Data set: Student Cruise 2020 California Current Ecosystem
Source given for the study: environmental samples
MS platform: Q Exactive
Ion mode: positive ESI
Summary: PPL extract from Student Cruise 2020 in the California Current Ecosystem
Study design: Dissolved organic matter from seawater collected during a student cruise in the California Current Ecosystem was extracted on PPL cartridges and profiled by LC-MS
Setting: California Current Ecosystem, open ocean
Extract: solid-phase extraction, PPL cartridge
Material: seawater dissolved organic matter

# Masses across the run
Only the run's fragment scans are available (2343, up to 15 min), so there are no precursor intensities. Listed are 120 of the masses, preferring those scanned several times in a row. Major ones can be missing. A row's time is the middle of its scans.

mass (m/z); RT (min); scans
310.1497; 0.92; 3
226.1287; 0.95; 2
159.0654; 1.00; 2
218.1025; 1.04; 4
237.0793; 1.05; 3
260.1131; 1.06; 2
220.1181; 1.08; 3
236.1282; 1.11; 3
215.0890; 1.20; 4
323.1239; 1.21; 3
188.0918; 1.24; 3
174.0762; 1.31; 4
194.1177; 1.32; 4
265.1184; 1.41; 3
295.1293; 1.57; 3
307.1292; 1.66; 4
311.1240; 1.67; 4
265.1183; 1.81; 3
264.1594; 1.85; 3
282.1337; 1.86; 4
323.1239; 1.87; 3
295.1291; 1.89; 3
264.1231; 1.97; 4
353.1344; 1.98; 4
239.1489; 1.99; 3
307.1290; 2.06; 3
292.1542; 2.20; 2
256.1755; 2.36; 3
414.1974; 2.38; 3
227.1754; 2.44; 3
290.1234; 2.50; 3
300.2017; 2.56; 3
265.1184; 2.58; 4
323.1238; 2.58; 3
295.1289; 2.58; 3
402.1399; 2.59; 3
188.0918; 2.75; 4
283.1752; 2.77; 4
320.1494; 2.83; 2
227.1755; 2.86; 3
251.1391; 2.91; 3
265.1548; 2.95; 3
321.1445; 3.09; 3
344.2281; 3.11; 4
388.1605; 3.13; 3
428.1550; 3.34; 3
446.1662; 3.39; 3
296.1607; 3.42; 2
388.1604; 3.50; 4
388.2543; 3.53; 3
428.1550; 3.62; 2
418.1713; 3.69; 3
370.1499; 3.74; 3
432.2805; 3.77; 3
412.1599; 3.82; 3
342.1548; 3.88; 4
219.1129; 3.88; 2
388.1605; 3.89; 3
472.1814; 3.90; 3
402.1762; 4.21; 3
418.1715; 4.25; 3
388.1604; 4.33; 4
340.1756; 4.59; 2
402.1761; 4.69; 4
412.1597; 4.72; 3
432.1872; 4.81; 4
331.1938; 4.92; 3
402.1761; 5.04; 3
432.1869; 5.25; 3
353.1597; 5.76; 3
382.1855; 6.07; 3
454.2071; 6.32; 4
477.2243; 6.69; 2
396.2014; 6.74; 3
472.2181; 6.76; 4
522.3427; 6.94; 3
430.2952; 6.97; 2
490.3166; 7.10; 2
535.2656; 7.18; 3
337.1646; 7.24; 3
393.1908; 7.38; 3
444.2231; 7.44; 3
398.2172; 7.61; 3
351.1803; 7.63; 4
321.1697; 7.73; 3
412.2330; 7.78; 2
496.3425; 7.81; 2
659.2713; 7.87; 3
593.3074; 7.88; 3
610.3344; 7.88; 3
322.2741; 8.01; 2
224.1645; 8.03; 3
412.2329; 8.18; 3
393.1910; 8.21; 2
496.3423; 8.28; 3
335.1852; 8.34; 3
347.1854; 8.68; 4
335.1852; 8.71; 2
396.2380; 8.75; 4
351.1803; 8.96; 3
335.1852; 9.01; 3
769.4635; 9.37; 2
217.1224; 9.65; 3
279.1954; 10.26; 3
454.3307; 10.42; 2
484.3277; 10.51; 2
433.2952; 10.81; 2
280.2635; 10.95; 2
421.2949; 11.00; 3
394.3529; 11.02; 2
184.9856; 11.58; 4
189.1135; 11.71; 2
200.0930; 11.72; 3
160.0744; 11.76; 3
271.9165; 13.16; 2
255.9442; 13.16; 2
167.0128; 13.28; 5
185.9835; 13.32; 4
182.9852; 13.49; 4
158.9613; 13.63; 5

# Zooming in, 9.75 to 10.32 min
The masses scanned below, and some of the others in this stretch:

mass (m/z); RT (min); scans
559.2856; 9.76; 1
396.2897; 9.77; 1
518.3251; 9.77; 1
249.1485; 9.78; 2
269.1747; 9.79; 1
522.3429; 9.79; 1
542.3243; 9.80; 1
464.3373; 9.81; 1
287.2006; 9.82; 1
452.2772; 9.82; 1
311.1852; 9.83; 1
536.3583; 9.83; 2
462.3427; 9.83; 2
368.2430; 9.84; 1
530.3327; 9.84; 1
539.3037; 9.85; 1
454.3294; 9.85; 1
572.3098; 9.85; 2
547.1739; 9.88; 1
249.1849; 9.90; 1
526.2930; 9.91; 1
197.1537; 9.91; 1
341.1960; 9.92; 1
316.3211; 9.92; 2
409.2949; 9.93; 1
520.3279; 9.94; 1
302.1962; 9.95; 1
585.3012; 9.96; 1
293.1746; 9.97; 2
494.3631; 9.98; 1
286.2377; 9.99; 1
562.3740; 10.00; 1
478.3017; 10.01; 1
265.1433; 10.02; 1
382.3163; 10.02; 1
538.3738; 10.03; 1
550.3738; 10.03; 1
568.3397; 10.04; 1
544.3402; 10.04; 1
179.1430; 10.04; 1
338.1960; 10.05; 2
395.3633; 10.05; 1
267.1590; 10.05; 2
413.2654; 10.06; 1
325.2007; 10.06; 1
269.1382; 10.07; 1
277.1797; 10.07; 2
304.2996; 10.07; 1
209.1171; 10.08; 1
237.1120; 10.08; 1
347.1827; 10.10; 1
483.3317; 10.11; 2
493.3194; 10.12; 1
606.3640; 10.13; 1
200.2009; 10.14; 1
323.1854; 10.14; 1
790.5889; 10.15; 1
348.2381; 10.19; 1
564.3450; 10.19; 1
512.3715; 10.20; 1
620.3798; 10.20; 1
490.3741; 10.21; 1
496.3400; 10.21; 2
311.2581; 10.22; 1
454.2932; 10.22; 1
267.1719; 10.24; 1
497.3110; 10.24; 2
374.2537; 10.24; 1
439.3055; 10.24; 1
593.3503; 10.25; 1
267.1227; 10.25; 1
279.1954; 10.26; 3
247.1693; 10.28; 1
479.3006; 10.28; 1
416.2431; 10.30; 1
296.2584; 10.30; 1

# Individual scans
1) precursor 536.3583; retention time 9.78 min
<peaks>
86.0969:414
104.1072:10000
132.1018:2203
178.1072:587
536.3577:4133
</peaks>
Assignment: Ion formula C30H50NO7+; adduct and structure open. This scan alone may not settle the call. (p = 0.92).
Peaks:
536.3577 C30H50NO7+ precursor
178.1072 C7H16NO4+
132.1018 C6H14NO2+
104.1072 C5H14NO+
86.0969 C5H12N+

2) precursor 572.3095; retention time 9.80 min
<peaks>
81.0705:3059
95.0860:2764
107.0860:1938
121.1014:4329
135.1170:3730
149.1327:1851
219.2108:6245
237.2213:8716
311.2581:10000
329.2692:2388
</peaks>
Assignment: Ion formula C25H50NO11S+; adduct and structure open. (p = 0.99). Likely class: Glycerolipids.
Peaks:
329.2692 C19H37O4+
237.2213 C16H29O+
219.2108 C16H27+
149.1327 C11H17+
135.1170 C10H15+
121.1014 C9H13+
107.0860 C8H11+
95.0860 C7H11+
81.0705 C6H9+

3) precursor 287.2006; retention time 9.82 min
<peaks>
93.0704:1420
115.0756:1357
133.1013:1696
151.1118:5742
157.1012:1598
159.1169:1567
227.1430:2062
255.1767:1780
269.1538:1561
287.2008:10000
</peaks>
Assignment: Ion formula C19H27O2+; adduct and structure open. (p = 1.00).
Peaks:
287.2008 C19H27O2+ precursor
227.1430 C16H19O+ (loss of C3H8O)
159.1169 C12H15+
157.1012 C12H13+
151.1118 C10H15O+
115.0756 C6H11O2+
93.0704 C7H9+

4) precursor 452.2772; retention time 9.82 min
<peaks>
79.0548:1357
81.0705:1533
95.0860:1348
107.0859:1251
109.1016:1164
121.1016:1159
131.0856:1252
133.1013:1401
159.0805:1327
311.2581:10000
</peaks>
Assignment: Fragments are those of a lysophosphatidylethanolamine. Mass fits LPE 16:1, C21H42NO7P, as [M+H]+.
Peaks:
159.0805 C11H11O+
131.0856 C10H11+
121.1016 C9H13+
109.1016 C8H13+
107.0859 C8H11+
95.0860 C7H11+
81.0705 C6H9+
79.0548 C6H7+

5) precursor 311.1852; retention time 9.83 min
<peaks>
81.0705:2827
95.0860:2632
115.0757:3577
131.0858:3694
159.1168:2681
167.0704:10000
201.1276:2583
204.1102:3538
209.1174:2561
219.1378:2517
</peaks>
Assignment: Likely formula C17H26O5 ([M+H]+, ion C17H27O5+). (p = 0.84).
Peaks:
209.1174 C12H17O3+
201.1276 C14H17O+
167.0704 C9H11O3+
159.1168 C12H15+
131.0858 C10H11+
115.0757 C6H11O2+
95.0860 C7H11+
81.0705 C6H9+

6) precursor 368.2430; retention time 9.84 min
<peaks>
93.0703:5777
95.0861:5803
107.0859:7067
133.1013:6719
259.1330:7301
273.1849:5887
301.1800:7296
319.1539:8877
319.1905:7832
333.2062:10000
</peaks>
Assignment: Likely formula C20H30O5 ([M+NH4]+, ion C20H34NO5+). (p = 0.96).
Peaks:
107.0859 C8H11+
95.0861 C7H11+
93.0703 C7H9+

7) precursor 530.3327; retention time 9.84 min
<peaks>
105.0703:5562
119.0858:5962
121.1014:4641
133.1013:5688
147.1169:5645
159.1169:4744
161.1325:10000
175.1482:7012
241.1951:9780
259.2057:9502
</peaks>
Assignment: Likely formula C27H44O9 ([M+NH4]+, ion C27H48NO9+). (p = 0.97).
Peaks:
259.2057 C18H27O+
241.1951 C18H25+
175.1482 C13H19+
161.1325 C12H17+
159.1169 C12H15+
147.1169 C11H15+
121.1014 C9H13+
119.0858 C9H11+
105.0703 C8H9+

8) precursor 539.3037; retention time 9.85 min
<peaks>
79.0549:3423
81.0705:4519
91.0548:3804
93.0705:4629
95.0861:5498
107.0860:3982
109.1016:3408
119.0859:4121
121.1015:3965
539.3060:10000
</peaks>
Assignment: Tentative formulas, best first: C29H47O7S+ 0.43. Low-mass fragments fit 121.1015 C9H13+, 119.0859 C9H11+, 109.1016 C8H13+, 107.0860 C8H11+, 95.0861 C7H11+, 93.0705 C7H9+, 91.0548 C7H7+, 81.0705 C6H9+, 79.0549 C6H7+. Possible markers: 91.0548 (benzyl or tropylium).

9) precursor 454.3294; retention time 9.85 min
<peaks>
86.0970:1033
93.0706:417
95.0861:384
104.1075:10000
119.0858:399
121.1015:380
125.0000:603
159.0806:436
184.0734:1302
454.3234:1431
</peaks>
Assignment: Likely the lipid LPC O-14:0 (C22H48NO6P, [M+H]+). (p = 0.71).
Peaks:
184.0734 C5H15NO4P+
159.0806 C11H11O+
125.0000 C2H6O4P+
104.1075 C5H14NO+
93.0706 C7H9+
86.0970 C5H12N+

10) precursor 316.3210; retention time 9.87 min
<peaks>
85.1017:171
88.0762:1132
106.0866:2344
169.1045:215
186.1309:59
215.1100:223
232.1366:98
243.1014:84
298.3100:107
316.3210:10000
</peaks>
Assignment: Ion formula C19H42NO2+; adduct and structure open. (p = 1.00).
Peaks:
316.3210 C19H42NO2+ precursor
85.1017 C6H13+

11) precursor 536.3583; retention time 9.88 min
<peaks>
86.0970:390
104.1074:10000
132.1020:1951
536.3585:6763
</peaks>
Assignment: Ion formula C30H50NO7+; adduct and structure open. This scan alone may not settle the call. (p = 0.92).
Peaks:
536.3585 C30H50NO7+ precursor
132.1020 C6H14NO2+
104.1074 C5H14NO+

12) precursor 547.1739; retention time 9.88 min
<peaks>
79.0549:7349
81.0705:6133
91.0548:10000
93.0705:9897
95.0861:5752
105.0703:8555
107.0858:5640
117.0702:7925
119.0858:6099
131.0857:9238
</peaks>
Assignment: Low-mass fragments fit 131.0857 C10H11+, 119.0858 C9H11+, 117.0702 C9H9+, 107.0858 C8H11+, 105.0703 C8H9+, 95.0861 C7H11+, 93.0705 C7H9+, 91.0548 C7H7+, 81.0705 C6H9+, 79.0549 C6H7+. Possible markers: 91.0548 (benzyl or tropylium).

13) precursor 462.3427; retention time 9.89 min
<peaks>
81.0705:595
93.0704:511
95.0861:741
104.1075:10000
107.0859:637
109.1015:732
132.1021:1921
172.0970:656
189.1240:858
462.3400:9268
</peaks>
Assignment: Tentative formulas, best first: C24H48NO7+ 0.58. If C24H48NO7+: assigned ions: 172.0970 C8H14NO3+, 109.1015 C8H13+, 107.0859 C8H11+, 95.0861 C7H11+, 93.0704 C7H9+, 81.0705 C6H9+.

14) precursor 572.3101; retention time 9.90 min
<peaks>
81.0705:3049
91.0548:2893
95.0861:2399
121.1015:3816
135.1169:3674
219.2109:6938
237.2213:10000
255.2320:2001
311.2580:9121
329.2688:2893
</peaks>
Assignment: Likely the lipid SQMG 16:1 (C25H46O11S, [M+NH4]+). (p = 0.79).
Peaks:
255.2320 C16H31O2+
237.2213 C16H29O+
219.2109 C16H27+
135.1169 C10H15+
121.1015 C9H13+
95.0861 C7H11+
91.0548 C7H7+
81.0705 C6H9+

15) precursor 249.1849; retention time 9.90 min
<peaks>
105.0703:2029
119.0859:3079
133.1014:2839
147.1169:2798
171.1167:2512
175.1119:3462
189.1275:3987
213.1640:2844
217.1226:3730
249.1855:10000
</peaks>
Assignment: Ion formula C16H25O2+; adduct and structure open. (p = 1.00).
Peaks:
249.1855 C16H25O2+ precursor
213.1640 C16H21+ (loss of 2 H2O)
189.1275 C13H17O+ (loss of C3H8O)
175.1119 C12H15O+ (loss of C4H10O)
171.1167 C13H15+
147.1169 C11H15+
119.0859 C9H11+
105.0703 C8H9+

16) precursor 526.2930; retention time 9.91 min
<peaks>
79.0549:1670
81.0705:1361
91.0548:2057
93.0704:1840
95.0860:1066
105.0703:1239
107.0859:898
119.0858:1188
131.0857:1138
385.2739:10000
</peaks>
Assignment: Fragments are those of a lysophosphatidylethanolamine. Mass fits LPE 22:6, C27H44NO7P, as [M+H]+. Double-bond position and branching are not determined.
Peaks:
131.0857 C10H11+
119.0858 C9H11+
107.0859 C8H11+
105.0703 C8H9+
95.0860 C7H11+
93.0704 C7H9+
91.0548 C7H7+
81.0705 C6H9+
79.0549 C6H7+

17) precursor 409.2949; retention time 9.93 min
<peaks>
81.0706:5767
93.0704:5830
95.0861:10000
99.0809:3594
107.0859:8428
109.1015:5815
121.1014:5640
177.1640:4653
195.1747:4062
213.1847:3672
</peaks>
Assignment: Likely formula C24H40O5 ([M+H]+, ion C24H41O5+). (p = 0.85).
Peaks:
195.1747 C13H23O+
177.1640 C13H21+
121.1014 C9H13+
109.1015 C8H13+
107.0859 C8H11+
99.0809 C6H11O+
95.0861 C7H11+
93.0704 C7H9+
81.0706 C6H9+

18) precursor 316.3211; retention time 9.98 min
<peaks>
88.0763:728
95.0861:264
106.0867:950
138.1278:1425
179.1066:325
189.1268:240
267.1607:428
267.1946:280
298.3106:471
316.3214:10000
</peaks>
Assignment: Ion formula probably C19H42NO2+. (p = 0.88).
Possible structures for C19H38O2 [M+NH4]+ (probability):
FA 19:0, CCCCCCCCCCCCCCCCCCC(=O)O 24%
Methyl stearate, CCCCCCCCCCCCCCCCCC(=O)OC 14%
none of these 62%
Peaks:
316.3214 C19H42NO2+ precursor
138.1278 C9H16N+
106.0867 C4H12NO2+
95.0861 C7H11+
88.0763 C4H10NO+

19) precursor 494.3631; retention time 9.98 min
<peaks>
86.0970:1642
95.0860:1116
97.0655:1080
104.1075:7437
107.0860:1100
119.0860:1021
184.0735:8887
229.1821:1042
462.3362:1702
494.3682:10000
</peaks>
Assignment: Low-mass fragments fit 119.0860 C9H11+, 107.0860 C8H11+, 104.1075 C5H14NO+, 97.0655 C6H9O+, 95.0860 C7H11+, 86.0970 C5H12N+. Possible markers: 104.1075 (choline).

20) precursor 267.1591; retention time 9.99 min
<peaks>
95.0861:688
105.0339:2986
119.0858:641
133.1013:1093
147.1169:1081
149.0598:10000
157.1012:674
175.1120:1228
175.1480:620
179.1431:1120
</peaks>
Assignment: Likely formula C15H22O4 ([M+H]+, ion C15H23O4+). (p = 0.75). Likely class: Benzene and substituted derivatives.
Possible structures for C15H22O4 [M+H]+ (probability):
2-(2-butoxyethoxy)ethyl benzoate, CCCCOCCOCCOC(=O)c1ccccc1 26%
none of these 74%
Peaks:
179.1431 C12H19O+ (loss of C3H4O3)
175.1480 C13H19+ (loss of C2H4O4)
175.1120 C12H15O+ (loss of C3H8O3)
157.1012 C12H13+
149.0598 C9H9O2+
147.1169 C11H15+
119.0858 C9H11+
105.0339 C7H5O+
95.0861 C7H11+

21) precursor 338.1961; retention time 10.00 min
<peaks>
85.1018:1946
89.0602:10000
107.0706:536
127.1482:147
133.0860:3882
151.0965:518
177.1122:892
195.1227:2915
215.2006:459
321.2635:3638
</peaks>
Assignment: Ion formula probably C18H28NO5+. (p = 0.82).
Peaks:
195.1227 C8H19O5+
151.0965 C6H15O4+
107.0706 C4H11O3+
85.1018 C6H13+

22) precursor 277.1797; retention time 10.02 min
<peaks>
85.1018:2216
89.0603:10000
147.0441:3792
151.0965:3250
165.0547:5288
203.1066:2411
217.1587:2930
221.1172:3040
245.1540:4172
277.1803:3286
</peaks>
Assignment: Likely formula C17H24O3 ([M+H]+, ion C17H25O3+). (p = 0.89).
Peaks:
277.1803 C17H25O3+ precursor
245.1540 C16H21O2+ (loss of CH4O)
221.1172 C13H17O3+ (loss of C4H8)
217.1587 C15H21O+ (loss of C2H4O2)
203.1066 C13H15O2+ (loss of C4H10O)
165.0547 C9H9O3+
147.0441 C9H7O2+
85.1018 C6H13+

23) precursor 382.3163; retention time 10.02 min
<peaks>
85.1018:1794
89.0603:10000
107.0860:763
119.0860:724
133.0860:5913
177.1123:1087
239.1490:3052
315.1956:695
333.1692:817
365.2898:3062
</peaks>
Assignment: Likely formula C19H40O6 ([M+NH4]+, ion C19H44NO6+). (p = 0.92). Likely class: Organooxygen compounds.
Peaks:
239.1490 C10H23O6+
177.1123 C8H17O4+
119.0860 C9H11+
107.0860 C8H11+
89.0603 C4H9O2+
85.1018 C6H13+

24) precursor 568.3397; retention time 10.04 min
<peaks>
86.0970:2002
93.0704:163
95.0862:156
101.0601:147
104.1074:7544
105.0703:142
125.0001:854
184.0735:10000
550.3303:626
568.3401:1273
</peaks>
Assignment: Lipid: LPC 22:6 (C30H50NO7P, [M+H]+).
Peaks:
568.3401 C30H51NO7P+ precursor
550.3303 C30H49NO6P+ (loss of H2O)
184.0735 C5H15NO4P+
125.0001 C2H6O4P+
104.1074 C5H14NO+
86.0970 C5H12N+

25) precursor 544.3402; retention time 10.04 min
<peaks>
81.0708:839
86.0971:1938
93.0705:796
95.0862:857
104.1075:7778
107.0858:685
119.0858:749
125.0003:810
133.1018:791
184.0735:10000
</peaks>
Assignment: lysophosphatidylcholine; LPC 20:4; C28H50NO7P; [M+H]+. Double-bond position and branching are not determined.
Peaks:
184.0735 C5H15NO4P+
125.0003 C2H6O4P+
119.0858 C9H11+
107.0858 C8H11+
104.1075 C5H14NO+
95.0862 C7H11+
93.0705 C7H9+
86.0971 C5H12N+
81.0708 C6H9+

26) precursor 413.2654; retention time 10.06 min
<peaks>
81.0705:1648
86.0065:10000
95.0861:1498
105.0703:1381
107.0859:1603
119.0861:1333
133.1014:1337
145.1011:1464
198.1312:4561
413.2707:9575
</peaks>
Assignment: Low-mass fragments fit 119.0861 C9H11+, 107.0859 C8H11+, 105.0703 C8H9+, 95.0861 C7H11+, 81.0705 C6H9+.

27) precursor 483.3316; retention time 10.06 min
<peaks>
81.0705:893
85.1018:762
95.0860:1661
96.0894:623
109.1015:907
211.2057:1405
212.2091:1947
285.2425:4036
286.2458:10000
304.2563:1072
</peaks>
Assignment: Ion formula C27H47O7+; adduct and structure open. This scan alone may not settle the call. Much of the strong signal is not assigned to this ion.

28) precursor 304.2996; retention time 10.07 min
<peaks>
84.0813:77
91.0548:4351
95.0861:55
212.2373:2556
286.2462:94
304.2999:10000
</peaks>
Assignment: Benzododecinium, CCCCCCCCCCCC[N+](C)(C)Cc1ccccc1 or a close isomer (C21H38N, [M]+). (p = 0.97). Likely class: Benzene and substituted derivatives.
Peaks:
304.2999 C21H38N+ precursor
212.2373 C14H30N+ (loss of C7H8)
91.0548 C7H7+

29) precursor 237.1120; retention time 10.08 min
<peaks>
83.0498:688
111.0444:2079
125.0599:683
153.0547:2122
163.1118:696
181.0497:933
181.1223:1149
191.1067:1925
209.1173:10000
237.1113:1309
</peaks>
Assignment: Ion formula C13H17O4+; adduct and structure open. (p = 0.99).
Possible structures for C13H16O4 [M+H]+ (probability):
CC1(C)CC(=O)C2=C(C1)OC1OC(=O)CC21C 11%
CC1(C)CC(=O)C2=C(C1)OC1(CCC(=O)O1)C2 6%
none of these 83%
Peaks:
237.1113 C13H17O4+ precursor
209.1173 C12H17O3+ (loss of CO)
191.1067 C12H15O2+ (loss of CH2O2)
181.1223 C11H17O2+ (loss of C2O2)
181.0497 C9H9O4+ (loss of C4H8)
163.1118 C11H15O+ (loss of C2H2O3)
153.0547 C8H9O3+ (loss of C5H8O)
125.0599 C7H9O2+
111.0444 C6H7O2+
83.0498 C5H7O+

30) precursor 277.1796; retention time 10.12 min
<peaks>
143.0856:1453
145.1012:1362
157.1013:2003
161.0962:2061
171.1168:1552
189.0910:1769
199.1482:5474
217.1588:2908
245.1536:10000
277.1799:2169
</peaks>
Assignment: Ion formula C17H25O3+; adduct and structure open. (p = 1.00).
Peaks:
277.1799 C17H25O3+ precursor
245.1536 C16H21O2+ (loss of CH4O)
217.1588 C15H21O+ (loss of C2H4O2)
199.1482 C15H19+ (loss of C2H6O3)
189.0910 C12H13O2+ (loss of C5H12O)
171.1168 C13H15+
161.0962 C11H13O+
157.1013 C12H13+
143.0856 C11H11+

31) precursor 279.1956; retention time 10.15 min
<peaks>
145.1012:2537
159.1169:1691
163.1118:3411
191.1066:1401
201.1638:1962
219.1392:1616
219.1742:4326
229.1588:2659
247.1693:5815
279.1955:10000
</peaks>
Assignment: Ion formula C17H27O3+; adduct and structure open. (p = 1.00).
Peaks:
279.1955 C17H27O3+ precursor
229.1588 C16H21O+
219.1392 C14H19O2+ (loss of C3H8O)
201.1638 C15H21+ (loss of C2H6O3)
191.1066 C12H15O2+ (loss of C5H12O)
163.1118 C11H15O+
159.1169 C12H15+

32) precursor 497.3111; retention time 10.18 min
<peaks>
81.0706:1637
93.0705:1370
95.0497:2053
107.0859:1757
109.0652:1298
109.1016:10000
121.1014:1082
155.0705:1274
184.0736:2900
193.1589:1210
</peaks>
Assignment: Likely formula C27H44O8 ([M+H]+, ion C27H45O8+). (p = 0.84).
Peaks:
193.1589 C13H21O+
155.0705 C8H11O3+
121.1014 C9H13+
109.1016 C8H13+
109.0652 C7H9O+
107.0859 C8H11+
95.0497 C6H7O+
93.0705 C7H9+
81.0706 C6H9+

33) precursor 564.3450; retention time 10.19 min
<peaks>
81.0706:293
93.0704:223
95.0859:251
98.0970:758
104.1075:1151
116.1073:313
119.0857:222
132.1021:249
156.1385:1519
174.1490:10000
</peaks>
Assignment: Low-mass fragments fit 104.1075 C5H14NO+, 98.0970 C6H12N+.

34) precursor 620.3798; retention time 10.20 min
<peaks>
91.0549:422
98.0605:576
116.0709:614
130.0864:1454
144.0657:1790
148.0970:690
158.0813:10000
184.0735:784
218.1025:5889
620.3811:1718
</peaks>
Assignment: Low-mass fragments fit 148.0970 C6H14NO3+, 144.0657 C6H10NO3+, 130.0864 C6H12NO2+, 116.0709 C5H10NO2+, 98.0605 C5H8NO+.

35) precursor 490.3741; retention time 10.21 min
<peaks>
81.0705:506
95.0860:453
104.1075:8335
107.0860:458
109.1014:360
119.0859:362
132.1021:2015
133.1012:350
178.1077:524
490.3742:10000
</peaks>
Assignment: [M+H]+ of C26H51NO7; a weak lead is LDGCC 16:0, CCCCCCCCCCCCCCCC(=O)OCC(O)COC(OCC[N+](C)(C)C)C(=O)[O-] or something close to it. (p = 0.68).
Peaks:
490.3742 C26H52NO7+ precursor
178.1077 C7H16NO4+
132.1021 C6H14NO2+
119.0859 C9H11+
109.1014 C8H13+
107.0860 C8H11+
104.1075 C5H14NO+
95.0860 C7H11+
81.0705 C6H9+

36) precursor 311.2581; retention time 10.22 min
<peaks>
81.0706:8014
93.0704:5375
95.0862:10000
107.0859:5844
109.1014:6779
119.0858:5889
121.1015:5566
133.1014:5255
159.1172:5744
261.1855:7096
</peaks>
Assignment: Ion formula C19H35O3+; adduct and structure open. (p = 1.00).
Possible structures for C19H34O3 [M+H]+ (probability):
S-Methoprene, COC(C)(C)CCCC(C)CC=CC(C)=CC(=O)OC(C)C 45%
none of these 55%
Peaks:
159.1172 C12H15+
121.1015 C9H13+
119.0858 C9H11+
109.1014 C8H13+
107.0859 C8H11+
95.0862 C7H11+
93.0704 C7H9+
81.0706 C6H9+

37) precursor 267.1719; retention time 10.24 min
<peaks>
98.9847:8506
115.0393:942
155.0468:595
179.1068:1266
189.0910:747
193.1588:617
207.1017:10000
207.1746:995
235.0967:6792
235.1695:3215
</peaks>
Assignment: [M+H]+ of C12H27O4P; best candidate, uncertain: Tributyl phosphate, CCCCOP(=O)(OCCCC)OCCCC. Much of the strong signal is not assigned to this ion.

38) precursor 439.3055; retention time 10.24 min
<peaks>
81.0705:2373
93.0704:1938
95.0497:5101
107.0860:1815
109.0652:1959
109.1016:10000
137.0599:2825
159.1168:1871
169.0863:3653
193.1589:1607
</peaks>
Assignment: Likely formula C25H42O6 ([M+H]+, ion C25H43O6+). (p = 0.96).
Peaks:
193.1589 C13H21O+
169.0863 C9H13O3+
159.1168 C12H15+
137.0599 C8H9O2+
109.1016 C8H13+
109.0652 C7H9O+
107.0860 C8H11+
95.0497 C6H7O+
93.0704 C7H9+
81.0705 C6H9+

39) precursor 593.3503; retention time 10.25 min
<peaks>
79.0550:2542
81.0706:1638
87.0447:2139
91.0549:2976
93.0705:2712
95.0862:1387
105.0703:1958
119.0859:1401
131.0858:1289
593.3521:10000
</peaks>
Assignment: Low-mass fragments fit 131.0858 C10H11+, 119.0859 C9H11+, 105.0703 C8H9+, 95.0862 C7H11+, 93.0705 C7H9+, 91.0549 C7H7+, 87.0447 C4H7O2+, 81.0706 C6H9+, 79.0550 C6H7+. Possible markers: 91.0549 (benzyl or tropylium).

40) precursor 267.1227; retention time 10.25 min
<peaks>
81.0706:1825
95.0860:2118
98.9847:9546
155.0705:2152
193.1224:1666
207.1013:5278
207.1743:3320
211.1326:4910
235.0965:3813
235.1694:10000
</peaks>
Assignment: Likely formula C14H18O5 ([M+H]+, ion C14H19O5+).

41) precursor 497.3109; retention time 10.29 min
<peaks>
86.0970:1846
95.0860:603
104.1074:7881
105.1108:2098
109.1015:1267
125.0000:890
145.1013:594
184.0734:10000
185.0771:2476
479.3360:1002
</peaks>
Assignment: Low-mass fragments fit 109.1015 C8H13+, 104.1074 C5H14NO+, 95.0860 C7H11+, 86.0970 C5H12N+. Possible markers: 104.1074 (choline).

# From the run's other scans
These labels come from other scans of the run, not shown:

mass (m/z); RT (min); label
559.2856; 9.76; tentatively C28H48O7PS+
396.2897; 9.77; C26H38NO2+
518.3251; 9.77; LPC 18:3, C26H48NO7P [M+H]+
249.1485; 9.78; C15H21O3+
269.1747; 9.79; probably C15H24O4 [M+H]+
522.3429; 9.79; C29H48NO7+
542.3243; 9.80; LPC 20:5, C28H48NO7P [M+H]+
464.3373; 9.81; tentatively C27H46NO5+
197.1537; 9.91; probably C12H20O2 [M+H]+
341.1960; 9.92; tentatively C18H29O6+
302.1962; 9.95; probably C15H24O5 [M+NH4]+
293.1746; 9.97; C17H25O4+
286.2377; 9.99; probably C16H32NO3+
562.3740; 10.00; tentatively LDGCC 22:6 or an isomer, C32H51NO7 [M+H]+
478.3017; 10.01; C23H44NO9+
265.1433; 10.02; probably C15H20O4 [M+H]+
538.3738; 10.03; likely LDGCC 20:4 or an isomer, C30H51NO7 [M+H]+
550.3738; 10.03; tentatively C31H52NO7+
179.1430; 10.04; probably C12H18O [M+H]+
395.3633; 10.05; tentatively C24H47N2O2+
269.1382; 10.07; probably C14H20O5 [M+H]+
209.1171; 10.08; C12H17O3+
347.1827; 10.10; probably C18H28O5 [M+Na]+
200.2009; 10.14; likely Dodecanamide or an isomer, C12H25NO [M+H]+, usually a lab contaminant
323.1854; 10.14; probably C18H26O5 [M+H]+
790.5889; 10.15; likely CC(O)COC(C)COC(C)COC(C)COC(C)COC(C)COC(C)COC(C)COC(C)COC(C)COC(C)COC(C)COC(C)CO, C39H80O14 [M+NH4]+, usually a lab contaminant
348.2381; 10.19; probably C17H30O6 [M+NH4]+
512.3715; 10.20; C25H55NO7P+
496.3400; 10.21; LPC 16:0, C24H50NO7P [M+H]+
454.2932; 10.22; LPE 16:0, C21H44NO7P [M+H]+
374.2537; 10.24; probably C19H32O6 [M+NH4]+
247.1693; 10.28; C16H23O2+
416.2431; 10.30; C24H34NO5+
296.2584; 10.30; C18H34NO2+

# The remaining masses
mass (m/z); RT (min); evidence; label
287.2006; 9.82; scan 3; C19H27O2+
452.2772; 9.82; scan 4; LPE 16:1, C21H42NO7P [M+H]+
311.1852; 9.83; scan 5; probably C17H26O5 [M+H]+
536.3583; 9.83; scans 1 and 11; probably C30H50NO7+
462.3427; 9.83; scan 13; not assigned
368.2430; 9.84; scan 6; probably C20H30O5 [M+NH4]+
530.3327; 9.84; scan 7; probably C27H44O9 [M+NH4]+
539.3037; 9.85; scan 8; not assigned
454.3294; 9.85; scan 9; likely LPC O-14:0, C22H48NO6P [M+H]+
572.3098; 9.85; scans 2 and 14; likely SQMG 16:1, C25H46O11S [M+NH4]+
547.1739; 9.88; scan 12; not assigned
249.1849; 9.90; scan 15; C16H25O2+
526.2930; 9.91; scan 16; LPE 22:6, C27H44NO7P [M+H]+
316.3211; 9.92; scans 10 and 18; C19H42NO2+
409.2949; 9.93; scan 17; probably C24H40O5 [M+H]+
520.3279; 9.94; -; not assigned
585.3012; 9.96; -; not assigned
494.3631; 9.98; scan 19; not assigned
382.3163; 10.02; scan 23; probably C19H40O6 [M+NH4]+
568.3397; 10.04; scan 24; LPC 22:6, C30H50NO7P [M+H]+
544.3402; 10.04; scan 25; LPC 20:4, C28H50NO7P [M+H]+
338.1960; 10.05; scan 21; tentatively C18H28NO5+
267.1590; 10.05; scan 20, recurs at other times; probably C15H22O4 [M+H]+ (perhaps background, or a peak's tail)
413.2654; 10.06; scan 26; not assigned
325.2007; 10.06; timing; probably [M+H]+ of the molecule that gives 347.1827 (C18H28O5)
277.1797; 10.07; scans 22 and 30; probably C17H24O3 [M+H]+
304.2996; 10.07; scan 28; Benzododecinium or an isomer, C21H38N [M]+, usually a lab contaminant
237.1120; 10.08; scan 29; C13H17O4+
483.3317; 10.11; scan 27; probably C27H47O7+ (the spectrum may be mixed)
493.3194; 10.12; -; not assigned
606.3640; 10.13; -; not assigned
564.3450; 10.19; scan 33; not assigned
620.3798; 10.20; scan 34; not assigned
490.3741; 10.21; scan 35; tentatively LDGCC 16:0 or an isomer, C26H51NO7 [M+H]+
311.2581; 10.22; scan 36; C19H35O3+
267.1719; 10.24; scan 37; tentatively Tributyl phosphate, C12H27O4P [M+H]+ (the spectrum may be mixed), usually a lab contaminant
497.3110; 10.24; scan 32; probably C27H44O8 [M+H]+
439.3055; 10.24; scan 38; probably C25H42O6 [M+H]+
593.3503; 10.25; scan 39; not assigned
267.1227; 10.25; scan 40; probably C14H18O5 [M+H]+
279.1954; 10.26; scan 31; C17H27O3+
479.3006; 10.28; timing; probably [M+H-H2O]+ of the molecule that gives 497.3110 (C27H44O8)

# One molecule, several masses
- At 10.10 min, 2 masses probably come from one molecule, C18H28O5: 347.1827 [M+Na]+ and 325.2007 [M+H]+.
- At 10.24 min, 2 masses probably come from one molecule, C27H44O8: 497.3110 [M+H]+ and 479.3006 [M+H-H2O]+.